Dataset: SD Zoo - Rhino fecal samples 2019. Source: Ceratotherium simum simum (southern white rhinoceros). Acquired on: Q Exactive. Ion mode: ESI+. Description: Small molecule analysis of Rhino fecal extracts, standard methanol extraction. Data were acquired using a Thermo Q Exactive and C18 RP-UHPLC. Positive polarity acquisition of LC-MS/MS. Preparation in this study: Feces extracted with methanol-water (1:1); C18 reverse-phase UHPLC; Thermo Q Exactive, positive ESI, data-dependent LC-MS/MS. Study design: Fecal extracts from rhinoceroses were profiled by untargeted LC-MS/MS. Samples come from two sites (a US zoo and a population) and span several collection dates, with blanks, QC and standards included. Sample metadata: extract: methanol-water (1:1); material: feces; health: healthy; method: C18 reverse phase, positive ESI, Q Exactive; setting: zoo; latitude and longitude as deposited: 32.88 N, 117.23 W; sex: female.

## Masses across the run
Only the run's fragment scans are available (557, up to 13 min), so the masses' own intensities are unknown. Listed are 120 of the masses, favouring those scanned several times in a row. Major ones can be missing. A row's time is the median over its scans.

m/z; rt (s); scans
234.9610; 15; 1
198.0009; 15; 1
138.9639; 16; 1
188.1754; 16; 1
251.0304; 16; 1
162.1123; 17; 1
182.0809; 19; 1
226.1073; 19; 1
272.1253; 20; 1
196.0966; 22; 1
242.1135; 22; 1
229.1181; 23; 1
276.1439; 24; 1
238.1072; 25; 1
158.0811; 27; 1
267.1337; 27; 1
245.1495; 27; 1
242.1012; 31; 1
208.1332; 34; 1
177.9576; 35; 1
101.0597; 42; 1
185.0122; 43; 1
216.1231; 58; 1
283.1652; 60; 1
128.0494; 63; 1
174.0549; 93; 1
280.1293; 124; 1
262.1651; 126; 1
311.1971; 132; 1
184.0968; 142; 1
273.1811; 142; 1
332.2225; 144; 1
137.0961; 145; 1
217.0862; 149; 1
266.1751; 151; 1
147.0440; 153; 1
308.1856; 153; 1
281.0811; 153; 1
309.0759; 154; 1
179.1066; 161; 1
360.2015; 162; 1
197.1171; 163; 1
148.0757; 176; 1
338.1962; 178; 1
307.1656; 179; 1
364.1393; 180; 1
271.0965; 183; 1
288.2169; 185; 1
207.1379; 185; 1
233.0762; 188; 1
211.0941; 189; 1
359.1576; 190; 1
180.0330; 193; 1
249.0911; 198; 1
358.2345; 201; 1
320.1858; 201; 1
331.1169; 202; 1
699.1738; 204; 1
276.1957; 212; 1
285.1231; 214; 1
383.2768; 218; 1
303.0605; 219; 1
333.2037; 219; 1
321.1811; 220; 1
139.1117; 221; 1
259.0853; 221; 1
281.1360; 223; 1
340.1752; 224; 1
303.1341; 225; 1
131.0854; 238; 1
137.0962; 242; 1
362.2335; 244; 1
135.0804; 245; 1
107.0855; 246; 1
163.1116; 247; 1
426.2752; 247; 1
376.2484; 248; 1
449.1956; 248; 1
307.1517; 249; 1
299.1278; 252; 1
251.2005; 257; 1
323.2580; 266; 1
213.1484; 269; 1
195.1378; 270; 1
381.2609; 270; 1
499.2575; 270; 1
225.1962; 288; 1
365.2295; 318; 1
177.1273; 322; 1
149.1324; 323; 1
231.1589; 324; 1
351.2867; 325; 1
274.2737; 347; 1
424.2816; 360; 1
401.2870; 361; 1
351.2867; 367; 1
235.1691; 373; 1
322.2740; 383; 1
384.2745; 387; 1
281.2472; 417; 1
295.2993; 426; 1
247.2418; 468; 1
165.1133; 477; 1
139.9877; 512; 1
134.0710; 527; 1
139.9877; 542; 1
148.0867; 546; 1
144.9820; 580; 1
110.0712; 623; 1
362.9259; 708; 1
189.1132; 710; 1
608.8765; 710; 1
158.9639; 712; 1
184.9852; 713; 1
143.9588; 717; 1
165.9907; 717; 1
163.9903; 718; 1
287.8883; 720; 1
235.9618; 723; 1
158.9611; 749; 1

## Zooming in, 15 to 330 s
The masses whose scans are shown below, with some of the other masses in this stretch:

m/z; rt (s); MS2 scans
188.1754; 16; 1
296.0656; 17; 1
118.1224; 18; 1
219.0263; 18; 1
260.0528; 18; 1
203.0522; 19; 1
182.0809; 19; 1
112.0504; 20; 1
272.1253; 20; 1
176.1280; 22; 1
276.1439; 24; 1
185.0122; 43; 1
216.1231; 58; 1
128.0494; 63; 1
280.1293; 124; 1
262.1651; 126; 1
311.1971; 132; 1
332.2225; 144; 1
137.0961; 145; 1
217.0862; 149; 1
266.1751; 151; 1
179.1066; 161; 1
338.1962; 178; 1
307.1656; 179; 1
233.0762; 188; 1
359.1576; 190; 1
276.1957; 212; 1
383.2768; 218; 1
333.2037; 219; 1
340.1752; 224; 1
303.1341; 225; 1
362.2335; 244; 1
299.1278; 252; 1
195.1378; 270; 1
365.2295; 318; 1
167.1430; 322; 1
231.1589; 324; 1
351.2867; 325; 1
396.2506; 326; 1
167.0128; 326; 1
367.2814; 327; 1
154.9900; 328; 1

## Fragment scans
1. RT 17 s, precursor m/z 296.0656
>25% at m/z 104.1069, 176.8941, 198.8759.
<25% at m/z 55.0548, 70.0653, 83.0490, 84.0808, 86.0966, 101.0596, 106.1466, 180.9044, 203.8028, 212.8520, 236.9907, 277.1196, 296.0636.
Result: Composition C8H20KNO6P+; not identified further. This scan alone may not settle the call.

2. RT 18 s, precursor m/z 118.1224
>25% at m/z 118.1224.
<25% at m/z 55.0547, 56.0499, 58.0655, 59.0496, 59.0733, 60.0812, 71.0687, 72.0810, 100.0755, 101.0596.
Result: [M]+ of C6H16NO; best candidate, uncertain: 2-methylcholine, CC(O)C[N+](C)(C)C. Likely class: Organonitrogen compounds.
Peak formulas, by exact mass: 118.1224 C6H16NO+ precursor; 72.0810 C4H10N+ (C2H6O lost); 60.0812 C3H10N+ (C3H6O lost); 59.0496 C3H7O+ (C3H9N lost); 58.0655 C3H8N+ (C3H8O lost); 56.0499 C3H6N+; 55.0547 C4H7+
Chance of each structure for C6H16NO [M]+: 2-methylcholine, CC(O)C[N+](C)(C)C: 65%; 3-hydroxypropyl(trimethyl)azanium, C[N+](C)(C)CCCO: 7%; none of these: 28%

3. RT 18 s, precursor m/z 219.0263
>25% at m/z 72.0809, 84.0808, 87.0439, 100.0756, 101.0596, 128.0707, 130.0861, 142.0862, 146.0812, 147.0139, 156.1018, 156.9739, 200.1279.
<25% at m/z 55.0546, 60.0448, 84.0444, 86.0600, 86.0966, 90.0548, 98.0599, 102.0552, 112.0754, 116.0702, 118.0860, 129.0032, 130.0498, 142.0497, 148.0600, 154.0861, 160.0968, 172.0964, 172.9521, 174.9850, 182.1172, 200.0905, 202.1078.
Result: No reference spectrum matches. No formula scored well. By mass alone: 142.0497 C6H8NO3+, 130.0498 C5H8NO3+, 102.0552 C4H8NO2+, 90.0548 C3H8NO2+, 86.0600 C4H8NO+, 84.0444 C4H6NO+, 60.0448 C2H6NO+.

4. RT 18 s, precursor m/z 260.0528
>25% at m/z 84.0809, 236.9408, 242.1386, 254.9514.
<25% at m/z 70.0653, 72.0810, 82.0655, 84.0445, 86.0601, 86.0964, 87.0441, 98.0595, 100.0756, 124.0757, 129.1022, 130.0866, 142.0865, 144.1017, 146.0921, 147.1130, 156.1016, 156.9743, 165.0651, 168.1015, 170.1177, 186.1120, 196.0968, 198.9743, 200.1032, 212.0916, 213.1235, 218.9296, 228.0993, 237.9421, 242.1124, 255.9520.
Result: Ion formula probably C6H15NO8P+. The call may need more than this one scan.

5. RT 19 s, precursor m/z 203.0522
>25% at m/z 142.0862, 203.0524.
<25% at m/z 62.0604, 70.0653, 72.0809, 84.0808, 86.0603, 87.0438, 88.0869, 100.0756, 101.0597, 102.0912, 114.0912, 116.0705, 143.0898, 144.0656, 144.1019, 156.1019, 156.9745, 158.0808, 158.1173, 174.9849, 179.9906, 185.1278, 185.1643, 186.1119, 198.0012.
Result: Ion formula probably C6H12NaO6+. This scan alone may not settle the call.

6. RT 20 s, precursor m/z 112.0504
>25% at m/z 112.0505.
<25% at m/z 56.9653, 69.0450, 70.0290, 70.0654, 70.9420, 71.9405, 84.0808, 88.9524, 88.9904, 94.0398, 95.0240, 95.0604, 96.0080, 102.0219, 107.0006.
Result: [M+H]+ of C4H5N3O, probably Cytosine, N=c1ccnc(O)[nH]1. Likely class: Diazines.
Peak formulas, by exact mass: 112.0505 C4H6N3O+ precursor; 95.0240 C4H3N2O+ (NH3 lost); 94.0398 C4H4N3+ (H2O lost); 70.0290 C3H4NO+ (CH2N2 lost); 69.0450 C3H5N2+ (HNCO lost)
Chance of each structure for C4H5N3O [M+H]+: Cytosine, N=c1ccnc(O)[nH]1: 72%; Isocytosine, Nc1nc(=O)cc[nH]1: 4%; none of these: 24%

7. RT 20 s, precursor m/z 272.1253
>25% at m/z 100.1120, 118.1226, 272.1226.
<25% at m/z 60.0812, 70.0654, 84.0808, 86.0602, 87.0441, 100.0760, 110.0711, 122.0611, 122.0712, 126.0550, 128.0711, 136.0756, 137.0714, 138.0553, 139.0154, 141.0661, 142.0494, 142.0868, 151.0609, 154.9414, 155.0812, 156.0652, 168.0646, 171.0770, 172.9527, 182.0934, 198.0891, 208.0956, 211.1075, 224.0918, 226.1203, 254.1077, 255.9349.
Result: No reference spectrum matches. Candidate ion formulas, none certain: C9H23NO6P+ 0.19. Mass differences fit CH2O2 to 226.1203. By mass alone: 156.0652 C7H10NO3+, 155.0812 C7H11N2O2+, 142.0494 C6H8NO3+, 141.0661 C6H9N2O2+, 138.0553 C7H8NO2+, 137.0714 C7H9N2O+, 136.0756 C8H10NO+, 128.0711 C6H10NO2+, 126.0550 C6H8NO2+, 122.0712 C6H8N3+, 118.1226 C6H16NO+, 110.0711 C5H8N3+, 100.1120 C6H14N+, 87.0441 C4H7O2+, 86.0602 C4H8NO+, 84.0808 C5H10N+, 70.0654 C4H8N+. Possible markers: 70.0654 (proline immonium).

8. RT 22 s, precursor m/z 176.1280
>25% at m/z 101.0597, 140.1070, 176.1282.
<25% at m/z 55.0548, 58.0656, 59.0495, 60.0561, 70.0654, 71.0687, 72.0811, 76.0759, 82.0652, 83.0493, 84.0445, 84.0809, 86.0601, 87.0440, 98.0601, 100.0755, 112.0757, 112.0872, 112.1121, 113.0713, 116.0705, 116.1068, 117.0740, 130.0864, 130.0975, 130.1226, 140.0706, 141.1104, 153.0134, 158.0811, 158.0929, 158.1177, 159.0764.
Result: [M+H]+ of C8H17NO3; best candidate, uncertain: 5-(2-hydroxypropylamino)pentanoic acid, CC(O)CNCCCCC(=O)O.
Peak formulas, by exact mass: 176.1282 C8H18NO3+ precursor; 158.1177 C8H16NO2+ (H2O lost); 140.1070 C8H14NO+ (2 H2O lost); 130.1226 C7H16NO+ (CH2O2 lost); 130.0864 C6H12NO2+ (C2H6O lost); 116.1068 C6H14NO+ (C2H4O2 lost); 116.0705 C5H10NO2+ (C3H8O lost); 112.1121 C7H14N+ (CH2O2 + H2O lost); 112.0757 C6H10NO+; 101.0597 C5H9O2+ (C3H9NO lost); 98.0601 C5H8NO+; 87.0440 C4H7O2+ (C4H11NO lost); 86.0601 C4H8NO+ (C4H10O2 lost); 84.0809 C5H10N+ (C3H8O3 lost); 83.0493 C5H7O+; 82.0652 C5H8N+; 76.0759 C3H10NO+; 72.0811 C4H10N+; 70.0654 C4H8N+; 59.0495 C3H7O+; 58.0656 C3H8N+; 55.0548 C4H7+
Chance of each structure for C8H17NO3 [M+H]+: 5-(2-hydroxypropylamino)pentanoic acid, CC(O)CNCCCCC(=O)O: 61%; 5-(3-hydroxypropylamino)pentanoic acid, O=C(O)CCCCNCCCO: 9%; none of these: 30%

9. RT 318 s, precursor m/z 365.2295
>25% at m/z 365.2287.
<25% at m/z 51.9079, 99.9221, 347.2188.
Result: Ion formula probably C19H34NaO5+.
Peak formulas, by exact mass: 365.2287 C19H34NaO5+ precursor; 347.2188 C19H32NaO4+ (H2O lost)

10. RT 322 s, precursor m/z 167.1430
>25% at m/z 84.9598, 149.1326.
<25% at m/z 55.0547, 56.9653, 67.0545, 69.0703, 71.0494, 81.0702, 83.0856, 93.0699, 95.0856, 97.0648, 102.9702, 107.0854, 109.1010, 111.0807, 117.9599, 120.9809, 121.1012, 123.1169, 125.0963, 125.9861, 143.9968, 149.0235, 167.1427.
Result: Composition C11H19O+; not identified further. Much of the strong signal is not assigned to this ion.

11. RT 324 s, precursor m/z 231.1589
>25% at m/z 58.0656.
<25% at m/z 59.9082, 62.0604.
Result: Ion formula probably C12H23O4+. This ion alone may not settle the call.

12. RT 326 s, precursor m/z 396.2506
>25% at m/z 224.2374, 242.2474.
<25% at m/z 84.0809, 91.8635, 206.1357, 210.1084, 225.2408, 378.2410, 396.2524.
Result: Likely formula C18H38NO6P ([M+H]+, ion C18H39NO6P+).
Peak formulas, by exact mass: 396.2524 C18H39NO6P+ precursor; 378.2410 C18H37NO5P+ (H2O lost); 242.2474 C15H32NO+; 224.2374 C15H30N+; 84.0809 C5H10N+

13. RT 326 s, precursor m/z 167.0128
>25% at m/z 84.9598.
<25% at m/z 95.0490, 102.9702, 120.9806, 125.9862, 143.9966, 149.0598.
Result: Reads as inorganic or metal-containing ion.

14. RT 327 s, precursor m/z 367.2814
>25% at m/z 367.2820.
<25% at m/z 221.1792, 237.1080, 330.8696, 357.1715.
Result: Ion formula probably C20H40NaO4+. This scan alone may not settle the call.

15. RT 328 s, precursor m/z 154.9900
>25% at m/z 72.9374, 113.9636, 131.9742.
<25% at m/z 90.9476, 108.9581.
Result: Reads as inorganic or metal-containing ion.

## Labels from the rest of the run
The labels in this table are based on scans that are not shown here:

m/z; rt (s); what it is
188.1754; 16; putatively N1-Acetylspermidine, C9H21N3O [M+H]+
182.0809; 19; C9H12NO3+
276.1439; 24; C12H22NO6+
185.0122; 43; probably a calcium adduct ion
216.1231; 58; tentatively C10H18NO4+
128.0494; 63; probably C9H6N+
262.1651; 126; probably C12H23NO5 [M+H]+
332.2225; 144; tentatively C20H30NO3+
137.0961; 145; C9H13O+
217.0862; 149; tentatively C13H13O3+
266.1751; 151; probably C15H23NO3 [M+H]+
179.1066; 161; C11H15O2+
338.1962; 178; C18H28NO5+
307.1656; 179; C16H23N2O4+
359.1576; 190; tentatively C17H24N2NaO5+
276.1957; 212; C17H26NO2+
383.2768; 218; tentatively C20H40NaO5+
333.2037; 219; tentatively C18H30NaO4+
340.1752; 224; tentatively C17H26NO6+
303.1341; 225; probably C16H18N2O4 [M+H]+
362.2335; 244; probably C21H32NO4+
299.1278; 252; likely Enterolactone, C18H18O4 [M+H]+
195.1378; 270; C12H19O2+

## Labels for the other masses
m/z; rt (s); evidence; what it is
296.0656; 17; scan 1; probably C8H20KNO6P+
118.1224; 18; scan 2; tentatively 2-methylcholine, C6H16NO [M]+
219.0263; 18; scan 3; unassigned
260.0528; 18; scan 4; tentatively C6H15NO8P+
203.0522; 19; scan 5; tentatively C6H12NaO6+
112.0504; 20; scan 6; likely Cytosine, C4H5N3O [M+H]+
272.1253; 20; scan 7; unassigned
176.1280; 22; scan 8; tentatively 5-(2-hydroxypropylamino)pentanoic acid, C8H17NO3 [M+H]+
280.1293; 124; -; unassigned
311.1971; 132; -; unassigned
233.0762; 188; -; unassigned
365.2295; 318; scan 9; tentatively C19H34NaO5+
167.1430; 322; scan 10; probably C11H19O+ (the spectrum may be mixed)
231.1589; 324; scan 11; tentatively C12H23O4+
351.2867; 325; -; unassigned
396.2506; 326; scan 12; probably C18H38NO6P [M+H]+
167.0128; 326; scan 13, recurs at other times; probably an inorganic or metal-containing ion (perhaps background, or a peak's tail)
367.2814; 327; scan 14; tentatively C20H40NaO4+
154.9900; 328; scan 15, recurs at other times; probably an inorganic or metal-containing ion (perhaps background, or a peak's tail)